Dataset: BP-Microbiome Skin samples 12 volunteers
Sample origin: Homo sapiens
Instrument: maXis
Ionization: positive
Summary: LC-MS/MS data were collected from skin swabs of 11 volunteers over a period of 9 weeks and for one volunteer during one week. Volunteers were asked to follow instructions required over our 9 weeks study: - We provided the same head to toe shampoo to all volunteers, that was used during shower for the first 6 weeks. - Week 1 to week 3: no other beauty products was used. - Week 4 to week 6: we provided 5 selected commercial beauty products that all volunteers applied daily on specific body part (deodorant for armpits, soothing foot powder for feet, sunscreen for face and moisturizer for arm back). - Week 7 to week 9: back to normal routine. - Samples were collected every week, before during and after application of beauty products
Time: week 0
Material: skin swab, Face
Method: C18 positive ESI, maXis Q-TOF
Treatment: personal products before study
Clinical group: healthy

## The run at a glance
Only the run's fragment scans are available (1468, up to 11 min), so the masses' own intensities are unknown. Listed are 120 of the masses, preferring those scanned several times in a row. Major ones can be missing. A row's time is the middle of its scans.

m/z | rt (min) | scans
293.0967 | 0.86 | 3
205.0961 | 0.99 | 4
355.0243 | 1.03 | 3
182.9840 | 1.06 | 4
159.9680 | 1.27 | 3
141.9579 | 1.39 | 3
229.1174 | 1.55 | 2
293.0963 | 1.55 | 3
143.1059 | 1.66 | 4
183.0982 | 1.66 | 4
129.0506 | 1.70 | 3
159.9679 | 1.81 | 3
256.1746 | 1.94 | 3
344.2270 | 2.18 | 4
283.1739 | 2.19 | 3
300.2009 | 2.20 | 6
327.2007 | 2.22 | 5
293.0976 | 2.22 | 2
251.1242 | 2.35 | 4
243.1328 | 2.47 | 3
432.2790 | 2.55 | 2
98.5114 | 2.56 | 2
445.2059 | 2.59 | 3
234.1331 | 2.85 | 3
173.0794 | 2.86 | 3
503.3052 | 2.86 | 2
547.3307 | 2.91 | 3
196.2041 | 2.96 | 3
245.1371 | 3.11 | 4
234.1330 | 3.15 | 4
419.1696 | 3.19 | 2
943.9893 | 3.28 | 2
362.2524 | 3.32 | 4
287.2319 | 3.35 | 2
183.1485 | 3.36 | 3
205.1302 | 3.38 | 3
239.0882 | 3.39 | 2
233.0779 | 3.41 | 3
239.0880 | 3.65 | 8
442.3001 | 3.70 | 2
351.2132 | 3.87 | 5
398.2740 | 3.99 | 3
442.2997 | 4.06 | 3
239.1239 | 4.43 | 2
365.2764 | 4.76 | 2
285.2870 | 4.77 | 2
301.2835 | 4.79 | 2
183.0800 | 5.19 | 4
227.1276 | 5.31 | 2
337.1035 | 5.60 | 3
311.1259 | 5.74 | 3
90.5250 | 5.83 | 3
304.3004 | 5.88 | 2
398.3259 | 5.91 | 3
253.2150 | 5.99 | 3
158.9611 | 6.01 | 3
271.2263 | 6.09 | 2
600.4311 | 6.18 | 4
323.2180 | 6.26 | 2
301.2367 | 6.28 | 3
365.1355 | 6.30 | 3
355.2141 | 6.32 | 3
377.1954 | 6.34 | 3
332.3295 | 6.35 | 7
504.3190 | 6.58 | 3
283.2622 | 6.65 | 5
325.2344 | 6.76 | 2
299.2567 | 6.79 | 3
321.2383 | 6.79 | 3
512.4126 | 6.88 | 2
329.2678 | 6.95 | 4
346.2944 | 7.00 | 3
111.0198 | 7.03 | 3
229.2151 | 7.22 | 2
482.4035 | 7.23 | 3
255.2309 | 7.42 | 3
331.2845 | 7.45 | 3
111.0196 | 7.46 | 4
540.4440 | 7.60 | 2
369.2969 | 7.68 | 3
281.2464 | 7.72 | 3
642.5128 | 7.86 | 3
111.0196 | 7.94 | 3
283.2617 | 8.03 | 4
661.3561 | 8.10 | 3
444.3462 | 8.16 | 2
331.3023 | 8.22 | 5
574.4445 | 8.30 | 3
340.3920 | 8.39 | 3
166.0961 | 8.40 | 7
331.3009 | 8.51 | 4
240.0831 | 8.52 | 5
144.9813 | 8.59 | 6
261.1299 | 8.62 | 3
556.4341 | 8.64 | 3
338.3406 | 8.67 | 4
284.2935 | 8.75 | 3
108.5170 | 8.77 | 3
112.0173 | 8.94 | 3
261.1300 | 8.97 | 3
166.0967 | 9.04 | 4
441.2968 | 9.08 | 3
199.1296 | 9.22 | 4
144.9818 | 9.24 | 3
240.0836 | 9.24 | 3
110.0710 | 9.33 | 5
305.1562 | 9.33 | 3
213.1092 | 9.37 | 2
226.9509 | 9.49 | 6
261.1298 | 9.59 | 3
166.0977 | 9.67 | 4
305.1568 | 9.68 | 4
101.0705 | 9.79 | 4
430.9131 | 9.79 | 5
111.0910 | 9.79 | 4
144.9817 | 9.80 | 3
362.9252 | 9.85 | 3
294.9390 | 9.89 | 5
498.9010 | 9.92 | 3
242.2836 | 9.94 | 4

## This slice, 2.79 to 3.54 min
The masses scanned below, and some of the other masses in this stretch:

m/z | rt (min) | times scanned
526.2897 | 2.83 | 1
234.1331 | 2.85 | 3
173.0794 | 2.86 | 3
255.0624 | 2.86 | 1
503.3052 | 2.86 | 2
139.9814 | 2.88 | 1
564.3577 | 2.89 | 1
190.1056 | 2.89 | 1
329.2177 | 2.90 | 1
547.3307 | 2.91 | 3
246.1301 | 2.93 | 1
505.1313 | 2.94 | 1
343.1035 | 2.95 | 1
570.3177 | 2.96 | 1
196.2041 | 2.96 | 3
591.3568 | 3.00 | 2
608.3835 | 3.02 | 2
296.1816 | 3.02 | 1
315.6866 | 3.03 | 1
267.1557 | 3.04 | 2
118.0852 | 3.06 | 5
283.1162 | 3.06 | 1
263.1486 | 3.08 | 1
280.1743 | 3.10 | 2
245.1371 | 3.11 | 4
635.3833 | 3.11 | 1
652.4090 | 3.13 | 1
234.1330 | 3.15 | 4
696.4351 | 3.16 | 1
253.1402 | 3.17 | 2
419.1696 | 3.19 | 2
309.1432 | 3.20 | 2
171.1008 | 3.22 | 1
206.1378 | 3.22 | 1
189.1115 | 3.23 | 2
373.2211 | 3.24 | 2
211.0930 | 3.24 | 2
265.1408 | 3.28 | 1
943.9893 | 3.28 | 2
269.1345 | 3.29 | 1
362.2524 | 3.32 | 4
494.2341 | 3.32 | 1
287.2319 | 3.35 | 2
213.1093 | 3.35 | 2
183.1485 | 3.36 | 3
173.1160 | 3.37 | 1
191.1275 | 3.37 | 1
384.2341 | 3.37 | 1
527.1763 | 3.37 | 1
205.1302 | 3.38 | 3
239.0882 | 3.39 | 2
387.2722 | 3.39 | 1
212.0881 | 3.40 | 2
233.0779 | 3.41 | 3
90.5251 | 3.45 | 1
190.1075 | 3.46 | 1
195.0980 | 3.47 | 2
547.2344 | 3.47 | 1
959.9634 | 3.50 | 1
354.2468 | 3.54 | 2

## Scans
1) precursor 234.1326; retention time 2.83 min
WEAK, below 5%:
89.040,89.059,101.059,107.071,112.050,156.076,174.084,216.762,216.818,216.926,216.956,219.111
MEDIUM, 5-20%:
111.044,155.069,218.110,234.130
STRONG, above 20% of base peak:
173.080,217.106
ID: [M+NH4]+ of C10H16O5, probably Lactone G (AA-DEG), O=C1CCCCC(=O)OCCOCCO1.
Peak assignments:
  111.044 = C6H7O2+
  173.080 = C8H13O4+ (C2H7NO lost)
  217.106 = C10H17O5+ (NH3 lost)
Possible structures for C10H16O5 [M+NH4]+ (probability):
  Lactone G (AA-DEG), O=C1CCCCC(=O)OCCOCCO1, p=0.83
  not listed, p=0.17

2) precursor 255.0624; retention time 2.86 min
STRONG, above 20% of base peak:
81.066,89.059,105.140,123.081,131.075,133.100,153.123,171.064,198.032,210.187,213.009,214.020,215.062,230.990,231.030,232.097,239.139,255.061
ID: Appears at about the same time as scan 1, and together they fit one molecule, C10H16O5, as [M+NH4]+ there and [M+K]+ here. So this ion is probably C10H16KO5+.

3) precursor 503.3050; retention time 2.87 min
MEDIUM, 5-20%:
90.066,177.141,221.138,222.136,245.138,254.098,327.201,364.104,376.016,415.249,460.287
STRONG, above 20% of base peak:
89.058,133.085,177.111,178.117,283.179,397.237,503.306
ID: The ion is C22H47O12+.

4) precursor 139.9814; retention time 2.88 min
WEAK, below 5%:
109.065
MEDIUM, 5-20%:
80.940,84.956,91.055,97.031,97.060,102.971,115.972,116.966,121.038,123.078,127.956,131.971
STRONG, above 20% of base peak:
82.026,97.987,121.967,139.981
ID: Reads as inorganic or metal-containing ion. A better scan would help confirm this.

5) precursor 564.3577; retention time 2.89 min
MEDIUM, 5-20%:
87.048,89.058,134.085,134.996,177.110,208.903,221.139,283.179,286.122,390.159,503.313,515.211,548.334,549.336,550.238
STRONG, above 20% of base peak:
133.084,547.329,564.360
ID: The ion is C24H54NO13+.

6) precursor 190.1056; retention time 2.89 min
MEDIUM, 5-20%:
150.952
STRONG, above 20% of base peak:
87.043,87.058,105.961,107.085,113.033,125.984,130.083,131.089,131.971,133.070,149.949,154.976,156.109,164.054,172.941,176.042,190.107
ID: Tentative composition C8H16NO4+. A better scan would help confirm this. Some main peaks are unassigned, so the spectrum may be mixed.

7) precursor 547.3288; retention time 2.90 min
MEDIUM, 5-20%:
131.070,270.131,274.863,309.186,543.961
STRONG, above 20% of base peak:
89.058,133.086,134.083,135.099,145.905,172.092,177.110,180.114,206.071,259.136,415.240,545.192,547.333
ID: The ion is C24H51O13+. A better scan would help confirm this. Some main peaks are unassigned, so the spectrum may be mixed.

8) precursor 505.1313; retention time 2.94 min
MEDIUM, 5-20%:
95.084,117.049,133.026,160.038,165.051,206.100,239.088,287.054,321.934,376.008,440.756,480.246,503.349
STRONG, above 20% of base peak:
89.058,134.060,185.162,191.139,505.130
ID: Tentative composition C22H26NaO12+. This ion alone may not settle the call.

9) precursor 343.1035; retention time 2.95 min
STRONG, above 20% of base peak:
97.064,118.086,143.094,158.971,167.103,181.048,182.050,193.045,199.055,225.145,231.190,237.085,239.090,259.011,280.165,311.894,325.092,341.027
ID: Tentative composition C15H19O9+. A better scan would help confirm this. Some main peaks are unassigned, so the spectrum may be mixed.

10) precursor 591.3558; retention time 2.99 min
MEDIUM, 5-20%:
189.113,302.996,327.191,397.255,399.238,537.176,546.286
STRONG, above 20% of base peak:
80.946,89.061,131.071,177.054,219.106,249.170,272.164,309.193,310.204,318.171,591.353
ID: The ion is C26H55O14+. A better scan would help confirm this. Some main peaks are unassigned, so the spectrum may be mixed.

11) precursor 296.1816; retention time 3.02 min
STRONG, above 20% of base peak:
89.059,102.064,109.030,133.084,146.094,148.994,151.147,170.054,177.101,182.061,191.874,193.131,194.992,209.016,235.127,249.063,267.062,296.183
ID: Small ions: 89.059 C4H9O2+. Possible markers: 89.059 (polyethylene glycol unit).

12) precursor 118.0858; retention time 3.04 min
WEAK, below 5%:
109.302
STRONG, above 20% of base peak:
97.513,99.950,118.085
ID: Tentative composition C5H12NO2+. A better scan would help confirm this.

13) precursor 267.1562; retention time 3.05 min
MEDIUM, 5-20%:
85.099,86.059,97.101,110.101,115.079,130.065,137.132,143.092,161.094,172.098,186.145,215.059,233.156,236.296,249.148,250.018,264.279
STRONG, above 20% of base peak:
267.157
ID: Tentative composition C13H24NaO4+. This ion alone may not settle the call.

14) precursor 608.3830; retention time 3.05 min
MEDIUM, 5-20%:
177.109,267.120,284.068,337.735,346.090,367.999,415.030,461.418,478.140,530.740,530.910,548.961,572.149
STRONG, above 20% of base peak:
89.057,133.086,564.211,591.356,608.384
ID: Tentative composition C26H58NO14+. Some main peaks are unassigned, so the spectrum may be mixed.

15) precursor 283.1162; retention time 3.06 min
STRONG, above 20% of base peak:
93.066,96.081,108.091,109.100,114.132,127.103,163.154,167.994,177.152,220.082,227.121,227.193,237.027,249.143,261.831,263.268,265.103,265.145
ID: Small ions: 163.154 C6H19N4O+, 96.081 C6H10N+.

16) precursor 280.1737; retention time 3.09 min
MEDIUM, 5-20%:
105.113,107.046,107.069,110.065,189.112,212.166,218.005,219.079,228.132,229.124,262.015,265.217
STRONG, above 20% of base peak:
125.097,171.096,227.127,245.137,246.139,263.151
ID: A weak lead: MG 9:1;O2, C12H22O6, [M+NH4]+. A better scan would help confirm this.
Peak assignments:
  107.069 = C4H11O3+ (C8H15NO3 lost)
  125.097 = C8H13O+
  189.112 = C9H17O4+ (C3H9NO2 lost)
  227.127 = C12H19O4+ (2 H2O + NH3 lost)
  245.137 = C12H21O5+ (H2O + NH3 lost)
  263.151 = C12H23O6+ (NH3 lost)

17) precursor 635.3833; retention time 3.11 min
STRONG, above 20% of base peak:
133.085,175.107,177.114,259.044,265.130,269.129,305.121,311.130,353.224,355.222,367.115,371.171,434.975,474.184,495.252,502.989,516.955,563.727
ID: The ion is C28H59O15+. A better scan would help confirm this. Some main peaks are unassigned, so the spectrum may be mixed.

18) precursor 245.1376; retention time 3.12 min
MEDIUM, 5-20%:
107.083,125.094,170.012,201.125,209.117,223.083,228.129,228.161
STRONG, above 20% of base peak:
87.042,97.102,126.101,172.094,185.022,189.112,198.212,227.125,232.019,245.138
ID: Tentative composition C12H21O5+. A better scan would help confirm this. Some main peaks are unassigned, so the spectrum may be mixed.

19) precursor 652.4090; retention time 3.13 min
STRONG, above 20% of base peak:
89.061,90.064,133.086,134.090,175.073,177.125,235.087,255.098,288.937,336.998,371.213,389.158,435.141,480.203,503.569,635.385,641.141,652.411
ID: The ion is C28H62NO15+. A better scan would help confirm this. Some main peaks are unassigned, so the spectrum may be mixed.

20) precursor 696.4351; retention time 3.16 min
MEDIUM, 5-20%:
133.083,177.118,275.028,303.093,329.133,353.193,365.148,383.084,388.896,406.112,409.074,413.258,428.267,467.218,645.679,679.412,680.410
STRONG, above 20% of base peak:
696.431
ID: Tentative composition C30H66NO16+. A better scan would help confirm this.

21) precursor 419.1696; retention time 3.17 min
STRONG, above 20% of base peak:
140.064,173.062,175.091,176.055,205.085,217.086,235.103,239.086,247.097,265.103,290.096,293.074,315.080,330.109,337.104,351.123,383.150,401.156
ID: Tentatively syringaresinol, COc1cc(C2OCC3C(c4cc(OC)c(O)c(OC)c4)OCC23)cc(OC)c1O (C22H26O8, [M+H]+).

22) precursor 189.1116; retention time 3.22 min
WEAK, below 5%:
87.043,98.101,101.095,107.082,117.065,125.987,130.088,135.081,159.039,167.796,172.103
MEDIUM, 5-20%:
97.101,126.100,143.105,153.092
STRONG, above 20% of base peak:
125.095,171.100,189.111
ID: Tentatively Azelaic acid, O=C(O)CCCCCCCC(=O)O (C9H16O4, [M+H]+).
Peak assignments:
  87.043 = C4H7O2+ (C5H10O2 lost)
  97.101 = C7H13+ (C2H4O4 lost)
  101.095 = C6H13O+ (C3H4O3 lost)
  125.095 = C8H13O+ (CH2O2 + H2O lost)
  135.081 = C9H11O+ (3 H2O lost)
  153.092 = C9H13O2+ (2 H2O lost)
  171.100 = C9H15O3+ (H2O lost)
  189.111 = C9H17O4+ precursor
Possible structures for C9H16O4 [M+H]+ (probability):
  Azelaic acid, O=C(O)CCCCCCCC(=O)O, p=0.66
  not listed, p=0.34

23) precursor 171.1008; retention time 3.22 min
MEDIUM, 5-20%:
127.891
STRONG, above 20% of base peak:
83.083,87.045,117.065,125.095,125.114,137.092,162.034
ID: C9H15O3+; most likely C9H14O3 as [M+H]+. No structure assigned. Some main peaks are unassigned, so the spectrum may be mixed.

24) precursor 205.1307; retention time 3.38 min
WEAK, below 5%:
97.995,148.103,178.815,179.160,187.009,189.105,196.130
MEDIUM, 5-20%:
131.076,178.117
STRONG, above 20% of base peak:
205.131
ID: Tentative composition C10H18N2NaO+. A better scan would help confirm this.

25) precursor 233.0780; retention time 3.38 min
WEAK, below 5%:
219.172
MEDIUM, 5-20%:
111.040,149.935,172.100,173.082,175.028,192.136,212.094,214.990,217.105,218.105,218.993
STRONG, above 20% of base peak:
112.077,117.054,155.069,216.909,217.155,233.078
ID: Tentative composition C11H14NaO4+. This ion alone may not settle the call. Some main peaks are unassigned, so the spectrum may be mixed.

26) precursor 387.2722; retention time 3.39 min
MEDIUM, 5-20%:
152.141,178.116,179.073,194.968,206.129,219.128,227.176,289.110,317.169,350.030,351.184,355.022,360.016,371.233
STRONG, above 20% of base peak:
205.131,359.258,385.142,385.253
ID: The ion is C20H36N4NaO2+. A better scan would help confirm this. Some main peaks are unassigned, so the spectrum may be mixed.

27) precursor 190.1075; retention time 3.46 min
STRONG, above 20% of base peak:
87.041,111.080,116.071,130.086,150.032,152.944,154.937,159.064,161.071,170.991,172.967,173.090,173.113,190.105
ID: Tentative composition C8H16NO4+.

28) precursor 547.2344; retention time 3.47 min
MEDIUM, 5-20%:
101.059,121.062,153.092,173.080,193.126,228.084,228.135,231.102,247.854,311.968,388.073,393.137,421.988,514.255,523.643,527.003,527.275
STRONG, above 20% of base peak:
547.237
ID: Tentative composition C23H40NaO13+. This ion alone may not settle the call.

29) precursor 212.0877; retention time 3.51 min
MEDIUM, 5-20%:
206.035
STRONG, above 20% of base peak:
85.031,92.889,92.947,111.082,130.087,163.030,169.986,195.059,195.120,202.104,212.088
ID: Tentative composition C8H15NNaO4+. This ion alone may not settle the call.

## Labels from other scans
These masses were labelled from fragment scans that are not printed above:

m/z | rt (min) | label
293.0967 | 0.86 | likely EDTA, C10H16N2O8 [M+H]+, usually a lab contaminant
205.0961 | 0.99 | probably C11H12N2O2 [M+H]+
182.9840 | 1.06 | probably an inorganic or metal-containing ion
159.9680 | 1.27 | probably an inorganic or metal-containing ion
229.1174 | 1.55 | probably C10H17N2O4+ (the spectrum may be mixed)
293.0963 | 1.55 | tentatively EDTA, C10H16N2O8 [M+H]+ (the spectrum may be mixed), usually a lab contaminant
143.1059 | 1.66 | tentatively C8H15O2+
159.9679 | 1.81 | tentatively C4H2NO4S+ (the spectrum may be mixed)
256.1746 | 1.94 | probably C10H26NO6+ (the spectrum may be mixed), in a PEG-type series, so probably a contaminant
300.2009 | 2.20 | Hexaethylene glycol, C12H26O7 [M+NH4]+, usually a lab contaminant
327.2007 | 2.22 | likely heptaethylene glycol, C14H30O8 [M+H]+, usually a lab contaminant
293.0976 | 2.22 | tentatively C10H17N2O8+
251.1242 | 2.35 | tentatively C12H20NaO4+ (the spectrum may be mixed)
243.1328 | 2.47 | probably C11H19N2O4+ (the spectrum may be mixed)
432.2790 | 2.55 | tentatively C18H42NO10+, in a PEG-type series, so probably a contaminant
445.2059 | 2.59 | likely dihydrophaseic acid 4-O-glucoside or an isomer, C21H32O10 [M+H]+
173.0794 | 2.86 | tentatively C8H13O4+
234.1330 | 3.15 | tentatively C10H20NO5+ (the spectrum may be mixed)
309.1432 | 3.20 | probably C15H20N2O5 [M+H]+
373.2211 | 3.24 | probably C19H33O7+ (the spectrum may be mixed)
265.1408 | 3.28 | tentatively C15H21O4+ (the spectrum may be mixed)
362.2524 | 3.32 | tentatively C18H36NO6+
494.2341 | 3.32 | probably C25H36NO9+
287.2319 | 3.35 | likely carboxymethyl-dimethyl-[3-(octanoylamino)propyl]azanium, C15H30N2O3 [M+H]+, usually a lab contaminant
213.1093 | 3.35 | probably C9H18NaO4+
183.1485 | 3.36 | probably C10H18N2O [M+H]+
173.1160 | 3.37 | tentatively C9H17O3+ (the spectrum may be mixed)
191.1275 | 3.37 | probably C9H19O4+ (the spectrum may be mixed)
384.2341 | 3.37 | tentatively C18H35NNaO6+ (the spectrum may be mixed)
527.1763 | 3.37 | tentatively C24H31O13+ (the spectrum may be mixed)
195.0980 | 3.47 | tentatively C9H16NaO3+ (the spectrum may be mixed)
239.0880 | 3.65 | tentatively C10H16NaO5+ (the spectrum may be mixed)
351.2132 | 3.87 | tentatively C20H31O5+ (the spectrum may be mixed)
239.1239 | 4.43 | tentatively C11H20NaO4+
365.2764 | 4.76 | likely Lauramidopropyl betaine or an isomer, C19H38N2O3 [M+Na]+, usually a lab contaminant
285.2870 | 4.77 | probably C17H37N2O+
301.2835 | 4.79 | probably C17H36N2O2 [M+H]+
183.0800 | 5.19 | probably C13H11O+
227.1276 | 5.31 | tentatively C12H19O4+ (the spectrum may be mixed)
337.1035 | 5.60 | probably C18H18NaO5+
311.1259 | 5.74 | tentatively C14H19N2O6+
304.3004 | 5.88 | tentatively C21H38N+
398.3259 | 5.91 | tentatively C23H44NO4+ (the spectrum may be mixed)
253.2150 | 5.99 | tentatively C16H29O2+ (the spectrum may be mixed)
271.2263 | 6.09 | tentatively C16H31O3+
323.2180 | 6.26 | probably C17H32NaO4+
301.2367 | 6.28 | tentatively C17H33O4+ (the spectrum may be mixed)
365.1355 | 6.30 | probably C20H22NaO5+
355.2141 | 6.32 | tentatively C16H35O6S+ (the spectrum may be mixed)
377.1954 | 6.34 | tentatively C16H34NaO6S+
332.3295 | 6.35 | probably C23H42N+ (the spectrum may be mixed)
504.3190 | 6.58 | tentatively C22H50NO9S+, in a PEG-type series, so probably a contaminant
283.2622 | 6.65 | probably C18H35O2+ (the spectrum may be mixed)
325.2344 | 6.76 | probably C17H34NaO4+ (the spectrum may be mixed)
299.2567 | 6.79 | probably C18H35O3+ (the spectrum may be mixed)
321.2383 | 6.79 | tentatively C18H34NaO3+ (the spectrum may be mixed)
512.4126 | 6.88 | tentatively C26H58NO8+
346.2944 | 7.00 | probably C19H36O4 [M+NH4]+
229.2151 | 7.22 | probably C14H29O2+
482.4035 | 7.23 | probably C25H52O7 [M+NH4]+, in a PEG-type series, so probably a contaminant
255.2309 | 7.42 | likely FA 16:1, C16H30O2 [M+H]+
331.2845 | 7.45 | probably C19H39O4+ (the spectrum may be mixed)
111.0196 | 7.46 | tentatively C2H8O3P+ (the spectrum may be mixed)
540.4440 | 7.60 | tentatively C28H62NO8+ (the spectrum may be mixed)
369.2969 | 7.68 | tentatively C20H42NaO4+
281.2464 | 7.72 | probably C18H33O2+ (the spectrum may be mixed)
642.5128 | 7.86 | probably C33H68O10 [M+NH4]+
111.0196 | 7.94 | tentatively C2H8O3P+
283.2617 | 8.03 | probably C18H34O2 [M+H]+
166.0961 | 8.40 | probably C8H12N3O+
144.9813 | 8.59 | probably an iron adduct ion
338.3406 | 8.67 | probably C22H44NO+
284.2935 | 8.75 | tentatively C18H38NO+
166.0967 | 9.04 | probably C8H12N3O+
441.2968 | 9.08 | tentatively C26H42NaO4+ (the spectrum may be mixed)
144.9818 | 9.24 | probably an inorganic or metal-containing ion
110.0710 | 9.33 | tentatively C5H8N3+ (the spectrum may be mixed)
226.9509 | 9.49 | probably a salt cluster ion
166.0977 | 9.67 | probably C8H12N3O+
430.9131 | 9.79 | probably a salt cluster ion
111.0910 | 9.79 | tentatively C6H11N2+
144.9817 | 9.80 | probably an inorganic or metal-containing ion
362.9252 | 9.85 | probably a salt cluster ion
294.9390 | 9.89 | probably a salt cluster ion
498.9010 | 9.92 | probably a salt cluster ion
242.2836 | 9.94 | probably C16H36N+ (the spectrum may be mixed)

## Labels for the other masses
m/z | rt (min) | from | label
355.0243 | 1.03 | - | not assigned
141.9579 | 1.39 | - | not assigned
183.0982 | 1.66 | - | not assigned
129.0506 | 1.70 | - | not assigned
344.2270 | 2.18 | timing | probably [M+NH4]+ of the molecule that gives 327.2007 (likely heptaethylene glycol), usually a lab contaminant
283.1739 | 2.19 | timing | probably [M+H]+ of the molecule that gives 300.2009 (Hexaethylene glycol), usually a lab contaminant
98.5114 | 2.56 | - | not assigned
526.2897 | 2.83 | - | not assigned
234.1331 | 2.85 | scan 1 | likely Lactone G (AA-DEG), C10H16O5 [M+NH4]+, usually a lab contaminant
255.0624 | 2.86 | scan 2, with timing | probably [M+K]+ of the molecule that gives 234.1331 (likely Lactone G (AA-DEG)), usually a lab contaminant
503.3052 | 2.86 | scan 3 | probably C22H47O12+, in a PEG-type series, so probably a contaminant
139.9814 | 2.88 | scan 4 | probably an inorganic or metal-containing ion
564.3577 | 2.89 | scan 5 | probably C24H54NO13+
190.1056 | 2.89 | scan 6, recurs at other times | tentatively C8H16NO4+ (the spectrum may be mixed) (perhaps background, or a peak's tail)
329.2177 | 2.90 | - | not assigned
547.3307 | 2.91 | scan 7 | probably C24H51O13+ (the spectrum may be mixed), in a PEG-type series, so probably a contaminant
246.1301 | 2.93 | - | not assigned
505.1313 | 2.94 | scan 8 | tentatively C22H26NaO12+
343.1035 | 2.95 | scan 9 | tentatively C15H19O9+ (the spectrum may be mixed)
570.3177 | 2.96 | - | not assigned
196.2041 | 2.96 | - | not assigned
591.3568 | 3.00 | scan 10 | probably C26H55O14+ (the spectrum may be mixed), in a PEG-type series, so probably a contaminant
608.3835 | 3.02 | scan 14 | tentatively C26H58NO14+ (the spectrum may be mixed)
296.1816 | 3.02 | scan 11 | not assigned
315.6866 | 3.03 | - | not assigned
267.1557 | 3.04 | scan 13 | tentatively C13H24NaO4+
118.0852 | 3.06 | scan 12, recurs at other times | tentatively C5H12NO2+ (perhaps background, or a peak's tail)
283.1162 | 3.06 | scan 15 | not assigned
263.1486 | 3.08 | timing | probably [M+H]+ of the molecule that gives 280.1743 (tentatively MG 9:1;O2)
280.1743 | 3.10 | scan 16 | tentatively MG 9:1;O2, C12H22O6 [M+NH4]+
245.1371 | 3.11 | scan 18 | tentatively C12H21O5+ (the spectrum may be mixed)
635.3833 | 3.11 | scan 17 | probably C28H59O15+ (the spectrum may be mixed), in a PEG-type series, so probably a contaminant
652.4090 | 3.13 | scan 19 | probably C28H62NO15+ (the spectrum may be mixed)
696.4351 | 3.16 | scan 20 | tentatively C30H66NO16+
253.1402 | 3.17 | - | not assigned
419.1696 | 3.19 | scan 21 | tentatively syringaresinol, C22H26O8 [M+H]+
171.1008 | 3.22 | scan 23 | probably C9H14O3 [M+H]+ (the spectrum may be mixed)
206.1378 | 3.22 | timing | probably [M+NH4]+ of the molecule that gives 189.1115 (tentatively Azelaic acid)
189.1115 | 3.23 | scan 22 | tentatively Azelaic acid, C9H16O4 [M+H]+
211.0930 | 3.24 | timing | probably [M+Na]+ of the molecule that gives 189.1115 (tentatively Azelaic acid)
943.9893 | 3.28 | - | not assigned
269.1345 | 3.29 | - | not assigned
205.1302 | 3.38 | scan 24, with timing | probably [M+Na]+ of the molecule that gives 183.1485 (C10H18N2O)
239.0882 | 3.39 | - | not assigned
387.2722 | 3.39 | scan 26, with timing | probably [2M+Na]+ of the molecule that gives 183.1485 (C10H18N2O)
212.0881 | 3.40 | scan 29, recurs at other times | tentatively C8H15NNaO4+ (perhaps background, or a peak's tail)
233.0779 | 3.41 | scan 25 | tentatively C11H14NaO4+ (the spectrum may be mixed)
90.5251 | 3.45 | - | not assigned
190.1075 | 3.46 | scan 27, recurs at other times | tentatively C8H16NO4+ (perhaps background, or a peak's tail)
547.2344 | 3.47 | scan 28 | tentatively C23H40NaO13+
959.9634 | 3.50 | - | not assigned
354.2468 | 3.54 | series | likely an ethoxylated polymer, in a series 44.026 Da apart in neutral mass
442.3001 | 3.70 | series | likely an ethoxylated polymer, in a series 44.026 Da apart in neutral mass
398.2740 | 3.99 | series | likely an ethoxylated polymer, in a series 44.026 Da apart in neutral mass
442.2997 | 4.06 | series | likely an ethoxylated polymer, in a series 44.026 Da apart in neutral mass
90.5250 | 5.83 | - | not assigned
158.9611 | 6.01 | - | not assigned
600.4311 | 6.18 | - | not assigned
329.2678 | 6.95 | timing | probably [M+H]+ of the molecule that gives 346.2944 (C19H36O4)
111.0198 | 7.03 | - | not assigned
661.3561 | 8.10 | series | likely an ethoxylated polymer, in a series 44.026 Da apart in neutral mass
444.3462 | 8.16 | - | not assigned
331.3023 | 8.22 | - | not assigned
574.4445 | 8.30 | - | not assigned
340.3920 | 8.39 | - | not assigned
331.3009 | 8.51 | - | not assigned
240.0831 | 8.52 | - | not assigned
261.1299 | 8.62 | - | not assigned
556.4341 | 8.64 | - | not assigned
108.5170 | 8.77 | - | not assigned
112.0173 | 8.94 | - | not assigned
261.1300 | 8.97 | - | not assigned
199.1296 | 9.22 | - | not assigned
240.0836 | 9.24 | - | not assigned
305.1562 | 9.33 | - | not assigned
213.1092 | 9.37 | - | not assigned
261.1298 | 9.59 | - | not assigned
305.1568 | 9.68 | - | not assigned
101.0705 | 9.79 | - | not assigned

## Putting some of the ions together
- At 2.20 min, 2 masses probably come from one molecule, Hexaethylene glycol (C12H26O7), usually a lab contaminant: 300.2009 [M+NH4]+ and 283.1739 [M+H]+.
- At 2.22 min, 2 masses probably come from one molecule, likely heptaethylene glycol (C14H30O8), usually a lab contaminant: 327.2007 [M+H]+ and 344.2270 [M+NH4]+.
- At 2.85 min, 2 masses probably come from one molecule, likely Lactone G (AA-DEG) (C10H16O5), usually a lab contaminant: 234.1331 [M+NH4]+ and 255.0624 [M+K]+.
- At 3.10 min, 2 masses probably come from one molecule, tentatively MG 9:1;O2 (C12H22O6): 280.1743 [M+NH4]+ and 263.1486 [M+H]+.
- At 3.23 min, 3 masses probably come from one molecule, tentatively Azelaic acid (C9H16O4): 189.1115 [M+H]+, 211.0930 [M+Na]+ and 206.1378 [M+NH4]+.
- At 3.36 min, 3 masses probably come from one molecule, C10H18N2O: 183.1485 [M+H]+, 205.1302 [M+Na]+ and 387.2722 [2M+Na]+.
- At 7.00 min, 2 masses probably come from one molecule, C19H36O4: 346.2944 [M+NH4]+ and 329.2678 [M+H]+.